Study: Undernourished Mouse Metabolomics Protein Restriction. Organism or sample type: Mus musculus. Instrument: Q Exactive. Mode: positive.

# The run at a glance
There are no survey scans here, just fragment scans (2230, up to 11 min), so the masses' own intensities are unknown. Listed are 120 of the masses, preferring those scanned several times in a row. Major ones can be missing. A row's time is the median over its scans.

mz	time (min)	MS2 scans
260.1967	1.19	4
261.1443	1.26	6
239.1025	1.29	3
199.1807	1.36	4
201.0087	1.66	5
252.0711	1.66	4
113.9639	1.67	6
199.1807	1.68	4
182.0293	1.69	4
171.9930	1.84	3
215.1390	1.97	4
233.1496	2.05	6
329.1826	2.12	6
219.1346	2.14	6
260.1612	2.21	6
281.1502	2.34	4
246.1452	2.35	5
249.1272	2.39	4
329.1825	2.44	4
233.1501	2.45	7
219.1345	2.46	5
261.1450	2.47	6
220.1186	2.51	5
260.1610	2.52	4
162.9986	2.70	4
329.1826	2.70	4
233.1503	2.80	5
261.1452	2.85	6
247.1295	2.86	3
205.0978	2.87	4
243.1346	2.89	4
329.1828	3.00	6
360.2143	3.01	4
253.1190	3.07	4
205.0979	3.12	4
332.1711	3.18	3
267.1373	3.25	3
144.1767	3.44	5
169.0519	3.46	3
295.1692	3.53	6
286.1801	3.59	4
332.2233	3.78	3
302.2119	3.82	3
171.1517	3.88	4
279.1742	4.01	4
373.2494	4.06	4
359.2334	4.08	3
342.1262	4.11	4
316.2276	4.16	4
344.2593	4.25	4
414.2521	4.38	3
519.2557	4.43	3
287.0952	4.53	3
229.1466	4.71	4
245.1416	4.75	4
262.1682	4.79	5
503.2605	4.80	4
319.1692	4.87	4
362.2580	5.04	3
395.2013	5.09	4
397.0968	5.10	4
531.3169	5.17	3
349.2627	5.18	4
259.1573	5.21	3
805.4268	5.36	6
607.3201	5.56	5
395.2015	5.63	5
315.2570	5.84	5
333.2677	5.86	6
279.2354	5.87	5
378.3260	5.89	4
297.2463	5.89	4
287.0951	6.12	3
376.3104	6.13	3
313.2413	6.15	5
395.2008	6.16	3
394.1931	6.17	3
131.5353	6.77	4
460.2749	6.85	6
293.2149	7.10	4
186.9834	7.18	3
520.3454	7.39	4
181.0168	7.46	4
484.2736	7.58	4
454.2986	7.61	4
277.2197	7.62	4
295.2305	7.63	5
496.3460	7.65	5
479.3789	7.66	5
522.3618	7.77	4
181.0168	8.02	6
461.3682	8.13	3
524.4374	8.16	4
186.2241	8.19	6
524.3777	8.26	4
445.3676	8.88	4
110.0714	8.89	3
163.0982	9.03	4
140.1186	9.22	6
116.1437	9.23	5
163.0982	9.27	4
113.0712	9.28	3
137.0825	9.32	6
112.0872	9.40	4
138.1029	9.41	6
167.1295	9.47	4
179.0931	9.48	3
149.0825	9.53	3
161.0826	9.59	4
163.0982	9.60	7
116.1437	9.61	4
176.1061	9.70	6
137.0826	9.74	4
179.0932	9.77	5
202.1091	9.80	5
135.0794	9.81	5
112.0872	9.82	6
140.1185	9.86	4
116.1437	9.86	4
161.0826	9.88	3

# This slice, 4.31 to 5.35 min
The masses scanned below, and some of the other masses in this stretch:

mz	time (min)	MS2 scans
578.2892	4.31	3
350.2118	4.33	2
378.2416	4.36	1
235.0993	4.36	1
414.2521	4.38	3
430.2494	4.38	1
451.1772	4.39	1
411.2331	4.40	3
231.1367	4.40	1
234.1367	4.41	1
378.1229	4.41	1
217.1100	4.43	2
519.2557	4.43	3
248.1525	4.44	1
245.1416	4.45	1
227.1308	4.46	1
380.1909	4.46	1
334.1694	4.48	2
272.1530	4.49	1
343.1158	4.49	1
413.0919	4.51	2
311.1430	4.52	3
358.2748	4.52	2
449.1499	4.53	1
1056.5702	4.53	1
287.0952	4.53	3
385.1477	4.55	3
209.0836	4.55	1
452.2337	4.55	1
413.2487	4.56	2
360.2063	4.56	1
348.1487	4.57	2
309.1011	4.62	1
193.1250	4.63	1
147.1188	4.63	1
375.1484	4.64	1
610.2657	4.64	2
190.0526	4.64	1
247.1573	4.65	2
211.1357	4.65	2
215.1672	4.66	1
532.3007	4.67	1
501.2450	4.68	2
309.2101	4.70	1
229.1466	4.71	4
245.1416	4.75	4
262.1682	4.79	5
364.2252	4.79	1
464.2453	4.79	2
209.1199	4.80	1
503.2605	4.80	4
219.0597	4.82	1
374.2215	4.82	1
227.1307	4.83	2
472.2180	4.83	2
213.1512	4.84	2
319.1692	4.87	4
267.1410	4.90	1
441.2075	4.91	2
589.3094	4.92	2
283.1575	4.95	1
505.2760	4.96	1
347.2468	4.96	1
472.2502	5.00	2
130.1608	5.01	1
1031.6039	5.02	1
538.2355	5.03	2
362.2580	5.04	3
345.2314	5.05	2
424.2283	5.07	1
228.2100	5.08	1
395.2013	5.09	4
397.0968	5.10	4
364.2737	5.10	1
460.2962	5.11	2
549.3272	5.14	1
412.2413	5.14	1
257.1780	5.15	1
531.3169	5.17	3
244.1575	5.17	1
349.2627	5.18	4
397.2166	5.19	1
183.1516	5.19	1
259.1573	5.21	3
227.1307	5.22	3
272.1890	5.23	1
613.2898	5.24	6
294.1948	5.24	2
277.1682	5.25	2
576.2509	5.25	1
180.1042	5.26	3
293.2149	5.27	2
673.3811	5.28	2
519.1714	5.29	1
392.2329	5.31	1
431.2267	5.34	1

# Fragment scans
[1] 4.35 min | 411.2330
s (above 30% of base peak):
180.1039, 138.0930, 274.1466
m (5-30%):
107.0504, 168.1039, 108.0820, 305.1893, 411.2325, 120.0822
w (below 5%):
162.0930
Best ion formula, uncertain: C24H31N2O4+. This scan alone may not settle the call. Much of the strong signal is not assigned to this ion.

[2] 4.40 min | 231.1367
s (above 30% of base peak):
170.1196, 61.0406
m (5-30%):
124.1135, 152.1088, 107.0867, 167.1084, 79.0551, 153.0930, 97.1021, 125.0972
Best ion formula, uncertain: C10H19N2O4+. This scan alone may not settle the call. Much of the strong signal is not assigned to this ion.

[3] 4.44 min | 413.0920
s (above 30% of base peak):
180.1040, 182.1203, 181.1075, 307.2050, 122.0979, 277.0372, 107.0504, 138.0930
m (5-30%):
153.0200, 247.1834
Ion formula C21H17O9+; adduct and structure open. This scan alone may not settle the call. Much of the strong signal is not assigned to this ion.

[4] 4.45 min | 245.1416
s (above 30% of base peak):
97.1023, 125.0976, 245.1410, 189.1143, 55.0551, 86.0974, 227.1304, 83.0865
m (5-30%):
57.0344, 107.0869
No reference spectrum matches. Candidate ion formulas, none certain: C13H17N4O+ 0.74. Top candidate: [M+H]+ of C13H16N4O. Neutral losses: H2O to 227.1304. By mass alone: 125.0976 C8H13O+, 97.1023 C7H13+, 86.0974 C5H12N+, 83.0865 C6H11+, 55.0551 C4H7+.

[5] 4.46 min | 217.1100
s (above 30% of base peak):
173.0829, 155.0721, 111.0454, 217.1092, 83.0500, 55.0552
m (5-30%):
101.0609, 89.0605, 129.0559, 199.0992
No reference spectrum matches. No confident formula. Neutral losses: H2O to 199.0992. By mass alone: 111.0454 C6H7O2+, 101.0609 C5H9O2+, 89.0605 C4H9O2+, 55.0552 C4H7+.

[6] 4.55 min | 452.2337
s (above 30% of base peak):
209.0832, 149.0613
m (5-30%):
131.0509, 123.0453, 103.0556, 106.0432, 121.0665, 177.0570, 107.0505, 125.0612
Assigned product ions: 149.0613 C9H9O2+, 123.0453 C7H7O2+, 103.0556 C8H7+. Ion formula C23H34NO8+; adduct and structure open. Estimated probability 0.97.

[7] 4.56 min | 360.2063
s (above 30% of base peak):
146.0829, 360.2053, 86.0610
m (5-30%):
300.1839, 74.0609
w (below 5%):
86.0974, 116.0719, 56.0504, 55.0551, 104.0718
Assigned product ions: 86.0974 C5H12N+, 86.0610 C4H8NO+, 74.0609 C3H8NO+. Ion formula C17H30NO7+; adduct and structure open. Much of the strong signal is not assigned to this ion.

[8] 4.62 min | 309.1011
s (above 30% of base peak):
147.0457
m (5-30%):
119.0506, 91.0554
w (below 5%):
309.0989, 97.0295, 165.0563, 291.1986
Fragment formulas: 147.0457 C9H7O2+, 119.0506 C8H7O+, 97.0295 C5H5O2+, 91.0554 C7H7+. Ion formula C15H17O7+; adduct and structure open. Estimated probability 1.00. Likely class: Cinnamic acids and derivatives.

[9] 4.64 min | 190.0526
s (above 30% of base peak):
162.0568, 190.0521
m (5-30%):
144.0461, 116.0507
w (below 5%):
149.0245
Likely formula C7H11NO3S ([M+H]+, ion C7H12NO3S+). Estimated probability 0.97.
Candidates for C7H11NO3S [M+H]+, with the chance of each:
- CC(NC1CCSC1=O)C(=O)O (0.11)
- CC1(C)SCC(C(=O)O)N1C=O (0.10)
- 3-[formyl(methyl)amino]thiolane-3-carboxylic acid, CN(C=O)C1(C(=O)O)CCSC1 (0.05)
- 3-formyl-5,5-dimethyl-1,3-thiazolidine-4-carboxylic acid, CC1(C)SCN(C=O)C1C(=O)O (0.04)
- 6,6-dimethyl-5-oxothiomorpholine-3-carboxylic acid, CC1(C)SCC(C(=O)O)NC1=O (0.04)
- other (0.66)

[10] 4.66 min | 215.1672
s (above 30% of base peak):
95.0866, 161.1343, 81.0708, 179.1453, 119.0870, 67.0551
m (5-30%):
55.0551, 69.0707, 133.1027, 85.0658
Ion formula C12H23O3+; adduct and structure open. Estimated probability 1.00.

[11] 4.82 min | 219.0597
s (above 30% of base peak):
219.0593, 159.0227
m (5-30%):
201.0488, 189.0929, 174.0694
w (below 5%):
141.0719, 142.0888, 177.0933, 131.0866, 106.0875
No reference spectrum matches. No confident formula. Neutral losses: H2O to 201.0488.

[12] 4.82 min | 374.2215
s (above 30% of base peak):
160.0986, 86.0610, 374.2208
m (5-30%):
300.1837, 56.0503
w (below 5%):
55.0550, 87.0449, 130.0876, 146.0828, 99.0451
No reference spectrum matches. No confident formula. By mass alone: 86.0610 C4H8NO+, 56.0503 C3H6N+.

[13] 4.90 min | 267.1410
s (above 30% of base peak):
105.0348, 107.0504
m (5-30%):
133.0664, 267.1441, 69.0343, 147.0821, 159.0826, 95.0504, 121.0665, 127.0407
Ion formula C18H19O2+; adduct and structure open. Estimated probability 1.00.

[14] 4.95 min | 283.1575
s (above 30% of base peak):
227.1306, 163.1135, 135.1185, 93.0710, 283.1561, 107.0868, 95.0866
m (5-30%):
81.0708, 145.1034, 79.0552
Fragments: 107.0868 C8H11+, 95.0866 C7H11+, 93.0710 C7H9+. Likely formula C15H22O5 ([M+H]+, ion C15H23O5+).

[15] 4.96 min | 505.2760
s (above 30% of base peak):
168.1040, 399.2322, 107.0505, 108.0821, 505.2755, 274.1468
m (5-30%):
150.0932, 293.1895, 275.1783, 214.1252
Best ion formula, uncertain: C30H37N2O5+. This scan alone may not settle the call. Estimated probability 0.71.

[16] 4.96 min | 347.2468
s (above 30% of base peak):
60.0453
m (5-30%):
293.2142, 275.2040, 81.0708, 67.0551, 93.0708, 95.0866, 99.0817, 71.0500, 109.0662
Best ion formula, uncertain: C18H35O6+. This scan alone may not settle the call. Much of the strong signal is not assigned to this ion.

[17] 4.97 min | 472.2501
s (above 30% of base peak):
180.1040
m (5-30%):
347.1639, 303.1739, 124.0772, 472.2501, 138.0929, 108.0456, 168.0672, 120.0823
Best ion formula, uncertain: C25H34N3O6+. This scan alone may not settle the call. Much of the strong signal is not assigned to this ion.

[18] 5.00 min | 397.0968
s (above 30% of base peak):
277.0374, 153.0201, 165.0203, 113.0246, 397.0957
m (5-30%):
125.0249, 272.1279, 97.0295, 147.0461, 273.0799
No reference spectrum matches. Candidate ion formulas, none certain: C18H21O8S+ 0.28; C19H17N4O4S+ 0.12. By mass alone: 113.0246 C5H5O3+.

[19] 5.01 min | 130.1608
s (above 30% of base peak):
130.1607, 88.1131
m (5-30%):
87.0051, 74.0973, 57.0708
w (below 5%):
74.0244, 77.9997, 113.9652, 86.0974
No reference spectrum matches. No confident formula. Neutral losses: C3H6 to 88.1131, C4H8 to 74.0973. By mass alone: 88.1131 C5H14N+, 74.0973 C4H12N+, 57.0708 C4H9+.

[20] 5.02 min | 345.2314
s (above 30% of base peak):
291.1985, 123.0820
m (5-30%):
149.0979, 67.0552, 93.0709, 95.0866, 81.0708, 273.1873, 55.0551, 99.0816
Best ion formula, uncertain: C18H33O6+. Another ion of the same compound would help confirm this. Estimated probability 0.73.

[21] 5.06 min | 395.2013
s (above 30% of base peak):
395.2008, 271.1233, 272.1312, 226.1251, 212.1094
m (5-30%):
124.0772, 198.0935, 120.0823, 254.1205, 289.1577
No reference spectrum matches. Candidate ion formulas, none certain: C20H31N2O4S+ 0.23. By mass alone: 124.0772 C7H10NO+.

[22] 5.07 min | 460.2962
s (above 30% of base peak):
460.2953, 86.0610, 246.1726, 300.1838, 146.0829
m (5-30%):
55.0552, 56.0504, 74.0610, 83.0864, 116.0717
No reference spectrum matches. Candidate ion formulas, none certain: C29H38N3O2+ 0.41. By mass alone: 86.0610 C4H8NO+, 83.0864 C6H11+, 74.0610 C3H8NO+, 56.0504 C3H6N+, 55.0552 C4H7+.

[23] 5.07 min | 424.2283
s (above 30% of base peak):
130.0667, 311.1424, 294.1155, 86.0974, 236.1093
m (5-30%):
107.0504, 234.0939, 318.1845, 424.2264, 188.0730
Likely formula C24H29N3O4 ([M+H]+, ion C24H30N3O4+). Estimated probability 0.79. Likely class: Carboxylic acids and derivatives. This scan alone may not settle the call.

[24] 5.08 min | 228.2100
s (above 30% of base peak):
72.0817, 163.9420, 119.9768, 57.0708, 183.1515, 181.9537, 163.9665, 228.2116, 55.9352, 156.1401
Ion formula C12H26N3O+; adduct and structure open. This scan alone may not settle the call.

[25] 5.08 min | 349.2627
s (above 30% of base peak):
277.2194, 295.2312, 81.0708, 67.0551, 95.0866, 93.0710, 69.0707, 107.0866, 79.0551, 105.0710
Likely formula C18H36O6 ([M+H]+, ion C18H37O6+). Estimated probability 0.98.
Candidates for C18H36O6 [M+H]+, with the chance of each:
- 9,10,12,13-Tetrahydroxyoctadecanoic acid, CCCCCC(O)C(O)CC(O)C(O)CCCCCCCC(=O)O (0.19)
- O=C(O)CCCCCCCC(O)CCC(O)C(O)CCCCCO (in silico) (0.05)
- other (0.76)

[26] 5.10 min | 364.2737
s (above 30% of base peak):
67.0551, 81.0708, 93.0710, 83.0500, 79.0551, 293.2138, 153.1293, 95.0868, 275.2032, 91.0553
Best ion formula, uncertain: C18H38NO6+. Another ion of the same compound would help confirm this. Estimated probability 0.78.

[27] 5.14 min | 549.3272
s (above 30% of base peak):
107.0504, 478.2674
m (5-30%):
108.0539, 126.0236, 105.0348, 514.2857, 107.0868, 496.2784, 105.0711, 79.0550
Likely formula C26H45NO8S ([M+NH4]+, ion C26H49N2O8S+). Estimated probability 0.81. Likely class: Steroids and steroid derivatives. This scan alone may not settle the call.

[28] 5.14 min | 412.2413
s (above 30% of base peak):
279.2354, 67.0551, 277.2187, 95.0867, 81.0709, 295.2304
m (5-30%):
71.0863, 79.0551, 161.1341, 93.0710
Best ion formula, uncertain: C18H38NO7S+. This scan alone may not settle the call. Estimated probability 0.65.

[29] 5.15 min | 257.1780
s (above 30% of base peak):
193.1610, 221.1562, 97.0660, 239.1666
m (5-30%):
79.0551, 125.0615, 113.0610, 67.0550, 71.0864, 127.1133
Fragments: 239.1666 C14H23O3+, 113.0610 C6H9O2+, 97.0660 C6H9O+, 79.0551 C6H7+. Likely formula C14H24O4 ([M+H]+, ion C14H25O4+). Estimated probability 0.93.

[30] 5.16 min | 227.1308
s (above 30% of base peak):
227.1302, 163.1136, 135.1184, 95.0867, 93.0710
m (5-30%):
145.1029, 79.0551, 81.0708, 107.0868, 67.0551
Likely formula C12H18O4 ([M+H]+, ion C12H19O4+). This scan alone may not settle the call. Estimated probability 0.85.

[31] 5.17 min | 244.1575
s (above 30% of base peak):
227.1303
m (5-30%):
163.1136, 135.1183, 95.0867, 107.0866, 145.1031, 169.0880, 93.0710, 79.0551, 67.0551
Comes out with scan 30, and the two masses fit one molecule, C12H18O4, as [M+H]+ there and [M+NH4]+ here. The ion is then C12H22NO4+.

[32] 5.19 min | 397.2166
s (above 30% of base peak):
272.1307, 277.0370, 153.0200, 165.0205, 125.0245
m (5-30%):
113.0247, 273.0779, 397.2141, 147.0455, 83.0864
Best ion formula, uncertain: C23H29N2O4+. This scan alone may not settle the call. Estimated probability 0.80.

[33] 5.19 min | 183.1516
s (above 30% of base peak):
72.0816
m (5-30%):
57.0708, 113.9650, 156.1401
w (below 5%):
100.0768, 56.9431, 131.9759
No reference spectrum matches. No confident formula. By mass alone: 72.0816 C4H10N+, 57.0708 C4H9+.

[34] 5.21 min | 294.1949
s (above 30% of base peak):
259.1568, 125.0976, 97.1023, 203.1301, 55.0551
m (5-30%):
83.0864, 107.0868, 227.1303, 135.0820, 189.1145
Ion formula C13H28NO6+; adduct and structure open. This scan alone may not settle the call. Estimated probability 0.91.

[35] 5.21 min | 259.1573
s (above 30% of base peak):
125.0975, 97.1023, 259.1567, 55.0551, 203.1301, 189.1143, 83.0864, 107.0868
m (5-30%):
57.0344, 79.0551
Likely formula C13H22O5 ([M+H]+, ion C13H23O5+). This scan alone may not settle the call. Estimated probability 0.73.
Candidates for C13H22O5 [M+H]+, with the chance of each:
- COC(=O)CCCCCCCC(=O)OCC1CO1 (in silico) (0.04)
- 9-[(3-methyloxiran-2-yl)methoxy]-9-oxononanoic acid, CC1OC1COC(=O)CCCCCCCC(=O)O (0.03)
- 10-(oxiran-2-ylmethoxy)-10-oxodecanoic acid, O=C(O)CCCCCCCCC(=O)OCC1CO1 (0.03)
- other (0.90)

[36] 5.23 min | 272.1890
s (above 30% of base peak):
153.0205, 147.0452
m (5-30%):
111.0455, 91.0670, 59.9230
Best ion formula, uncertain: C14H26NO4+. This scan alone may not settle the call.

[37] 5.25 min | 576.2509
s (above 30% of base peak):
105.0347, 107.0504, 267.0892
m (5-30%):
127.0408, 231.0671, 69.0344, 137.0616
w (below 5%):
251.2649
Best ion formula, uncertain: C29H38NO11+. Estimated probability 0.69.

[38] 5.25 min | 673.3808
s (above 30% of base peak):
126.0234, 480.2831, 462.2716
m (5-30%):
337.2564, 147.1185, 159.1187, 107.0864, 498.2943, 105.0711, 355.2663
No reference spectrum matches. No confident formula. By mass alone: 107.0864 C8H11+.

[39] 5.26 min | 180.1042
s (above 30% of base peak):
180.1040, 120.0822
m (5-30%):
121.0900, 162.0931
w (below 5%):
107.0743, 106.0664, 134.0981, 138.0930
Likely formula C10H13NO2 ([M+H]+, ion C10H14NO2+). Estimated probability 0.81. Likely class: Pyridines and derivatives.

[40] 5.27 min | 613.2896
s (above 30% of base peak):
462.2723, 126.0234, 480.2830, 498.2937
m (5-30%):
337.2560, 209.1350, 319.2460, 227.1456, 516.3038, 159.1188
Fragment formulas: 498.2937 C23H48NO6S2+, 126.0234 C2H8NO3S+. [M+NH4]+ of C26H45NO10S2; a weak lead is 3-Sulfocholyltaurine, CC(CCC(=O)NCCS(=O)(=O)O)C1CCC2C3C(O)CC4CC(OS(=O)(=O)O)CCC4(C)C3CC(O)C12C or something close to it. Estimated probability 0.52. Likely class: Steroids and steroid derivatives.
Candidates for C26H45NO10S2 [M+NH4]+, with the chance of each:
- 3-Sulfocholyltaurine, CC(CCC(=O)NCCS(=O)(=O)O)C1CCC2C3C(O)CC4CC(OS(=O)(=O)O)CCC4(C)C3CC(O)C12C (0.26)
- CC(CCC(=O)NCCS(=O)(=O)O)C1CCC2C3C(OS(=O)(=O)O)CC4CC(O)CCC4(C)C3CC(O)C12C (0.16)
- other (0.58)

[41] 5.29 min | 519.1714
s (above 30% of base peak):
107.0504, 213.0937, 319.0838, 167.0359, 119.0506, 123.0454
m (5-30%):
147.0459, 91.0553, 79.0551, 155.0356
Likely formula C29H26O9 ([M+H]+, ion C29H27O9+). Estimated probability 0.78.

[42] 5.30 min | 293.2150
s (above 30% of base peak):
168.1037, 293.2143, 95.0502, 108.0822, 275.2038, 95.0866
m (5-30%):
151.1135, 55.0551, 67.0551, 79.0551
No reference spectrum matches. No confident formula. Neutral losses: H2O to 275.2038. By mass alone: 95.0866 C7H11+, 79.0551 C6H7+, 67.0551 C5H7+, 55.0551 C4H7+.

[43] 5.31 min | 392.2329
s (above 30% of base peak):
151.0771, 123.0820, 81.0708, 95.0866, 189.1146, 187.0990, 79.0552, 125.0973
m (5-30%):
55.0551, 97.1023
Best ion formula, uncertain: C18H34NO8+. This scan alone may not settle the call. Estimated probability 0.85.

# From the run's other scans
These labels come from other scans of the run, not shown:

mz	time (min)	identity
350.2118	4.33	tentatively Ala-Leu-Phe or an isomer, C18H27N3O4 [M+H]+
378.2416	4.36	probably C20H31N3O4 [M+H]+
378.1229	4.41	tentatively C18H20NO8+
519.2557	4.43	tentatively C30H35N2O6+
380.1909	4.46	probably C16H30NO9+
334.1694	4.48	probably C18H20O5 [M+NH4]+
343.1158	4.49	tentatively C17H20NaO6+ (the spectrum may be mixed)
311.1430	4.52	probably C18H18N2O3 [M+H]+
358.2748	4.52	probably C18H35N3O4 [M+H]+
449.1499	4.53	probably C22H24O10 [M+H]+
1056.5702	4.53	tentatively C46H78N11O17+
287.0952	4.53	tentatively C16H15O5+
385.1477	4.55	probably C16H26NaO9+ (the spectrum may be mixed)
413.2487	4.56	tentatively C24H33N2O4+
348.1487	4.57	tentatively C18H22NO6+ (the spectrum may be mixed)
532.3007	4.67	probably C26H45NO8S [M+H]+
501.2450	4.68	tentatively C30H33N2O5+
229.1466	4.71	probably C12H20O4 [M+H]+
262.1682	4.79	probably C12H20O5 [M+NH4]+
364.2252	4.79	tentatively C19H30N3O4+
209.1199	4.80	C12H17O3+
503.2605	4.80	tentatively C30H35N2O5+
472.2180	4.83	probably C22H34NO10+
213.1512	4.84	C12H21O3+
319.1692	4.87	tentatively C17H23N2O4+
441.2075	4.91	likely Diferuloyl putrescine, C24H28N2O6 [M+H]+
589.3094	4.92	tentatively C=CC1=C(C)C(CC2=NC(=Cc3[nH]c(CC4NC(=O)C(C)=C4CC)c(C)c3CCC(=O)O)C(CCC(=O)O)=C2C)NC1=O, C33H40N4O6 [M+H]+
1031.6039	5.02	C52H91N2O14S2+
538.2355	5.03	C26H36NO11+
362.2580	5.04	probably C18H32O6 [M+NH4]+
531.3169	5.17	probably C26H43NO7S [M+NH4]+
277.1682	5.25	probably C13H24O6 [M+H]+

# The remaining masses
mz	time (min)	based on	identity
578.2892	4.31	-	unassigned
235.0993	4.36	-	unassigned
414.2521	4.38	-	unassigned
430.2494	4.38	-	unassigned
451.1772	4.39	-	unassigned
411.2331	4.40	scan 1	tentatively C24H31N2O4+ (the spectrum may be mixed)
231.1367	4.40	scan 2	tentatively C10H19N2O4+ (the spectrum may be mixed)
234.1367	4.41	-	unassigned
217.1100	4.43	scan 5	unassigned
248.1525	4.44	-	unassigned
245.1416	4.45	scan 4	unassigned
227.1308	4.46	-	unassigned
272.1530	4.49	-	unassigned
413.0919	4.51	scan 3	probably C21H17O9+ (the spectrum may be mixed)
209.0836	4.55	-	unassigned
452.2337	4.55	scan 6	C23H34NO8+
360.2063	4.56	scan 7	probably C17H30NO7+ (the spectrum may be mixed)
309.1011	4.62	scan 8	C15H17O7+
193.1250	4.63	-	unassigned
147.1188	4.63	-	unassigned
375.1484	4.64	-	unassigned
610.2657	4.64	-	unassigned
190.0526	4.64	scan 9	probably C7H11NO3S [M+H]+
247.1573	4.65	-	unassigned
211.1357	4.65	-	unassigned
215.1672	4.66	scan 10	C12H23O3+
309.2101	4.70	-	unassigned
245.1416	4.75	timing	probably [M+H]+ of the molecule that gives 262.1682 (C12H20O5)
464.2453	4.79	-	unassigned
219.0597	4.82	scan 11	unassigned
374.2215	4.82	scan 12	unassigned
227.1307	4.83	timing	probably [M+H-H2O]+ of the molecule that gives 262.1682 (C12H20O5)
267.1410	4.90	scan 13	C18H19O2+
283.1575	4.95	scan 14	probably C15H22O5 [M+H]+
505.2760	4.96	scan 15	tentatively C30H37N2O5+
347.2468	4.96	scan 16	tentatively C18H35O6+ (the spectrum may be mixed)
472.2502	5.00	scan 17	tentatively C25H34N3O6+ (the spectrum may be mixed)
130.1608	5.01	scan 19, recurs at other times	unassigned (perhaps background, or a peak's tail)
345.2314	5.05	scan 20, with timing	probably [M+H]+ of the molecule that gives 362.2580 (C18H32O6)
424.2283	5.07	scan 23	probably C24H29N3O4 [M+H]+
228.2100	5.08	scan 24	probably C12H26N3O+
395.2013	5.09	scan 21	unassigned
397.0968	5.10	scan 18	unassigned
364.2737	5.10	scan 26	tentatively C18H38NO6+
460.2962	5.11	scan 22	unassigned
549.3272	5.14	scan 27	probably C26H45NO8S [M+NH4]+
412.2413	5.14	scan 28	tentatively C18H38NO7S+
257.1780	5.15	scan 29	probably C14H24O4 [M+H]+
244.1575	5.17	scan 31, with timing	probably [M+NH4]+ of the molecule that gives 227.1307 (C12H18O4)
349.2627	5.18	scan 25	probably C18H36O6 [M+H]+
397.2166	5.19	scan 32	tentatively C23H29N2O4+
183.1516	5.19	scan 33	unassigned
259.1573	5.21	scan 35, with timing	probably [M+H-H2O]+ of the molecule that gives 277.1682 (C13H24O6)
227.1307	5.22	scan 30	probably C12H18O4 [M+H]+
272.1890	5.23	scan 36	tentatively C14H26NO4+
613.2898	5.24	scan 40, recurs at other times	tentatively 3-Sulfocholyltaurine or an isomer, C26H45NO10S2 [M+NH4]+ (perhaps background, or a peak's tail)
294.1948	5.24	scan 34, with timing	probably [M+NH4]+ of the molecule that gives 277.1682 (C13H24O6)
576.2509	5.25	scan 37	tentatively C29H38NO11+
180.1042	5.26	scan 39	probably C10H13NO2 [M+H]+
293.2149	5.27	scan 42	unassigned
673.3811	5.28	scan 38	unassigned
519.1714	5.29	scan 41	probably C29H26O9 [M+H]+
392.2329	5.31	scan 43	tentatively C18H34NO8+
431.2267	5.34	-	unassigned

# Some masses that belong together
- At 4.79 min, 3 masses probably come from one molecule, C12H20O5: 262.1682 [M+NH4]+, 245.1416 [M+H]+ and 227.1307 [M+H-H2O]+.
- At 5.04 min, 2 masses probably come from one molecule, C18H32O6: 362.2580 [M+NH4]+ and 345.2314 [M+H]+.
- At 5.22 min, 2 masses probably come from one molecule, C12H18O4: 227.1307 [M+H]+ and 244.1575 [M+NH4]+.
- At 5.25 min, 3 masses probably come from one molecule, C13H24O6: 277.1682 [M+H]+, 294.1948 [M+NH4]+ and 259.1573 [M+H-H2O]+.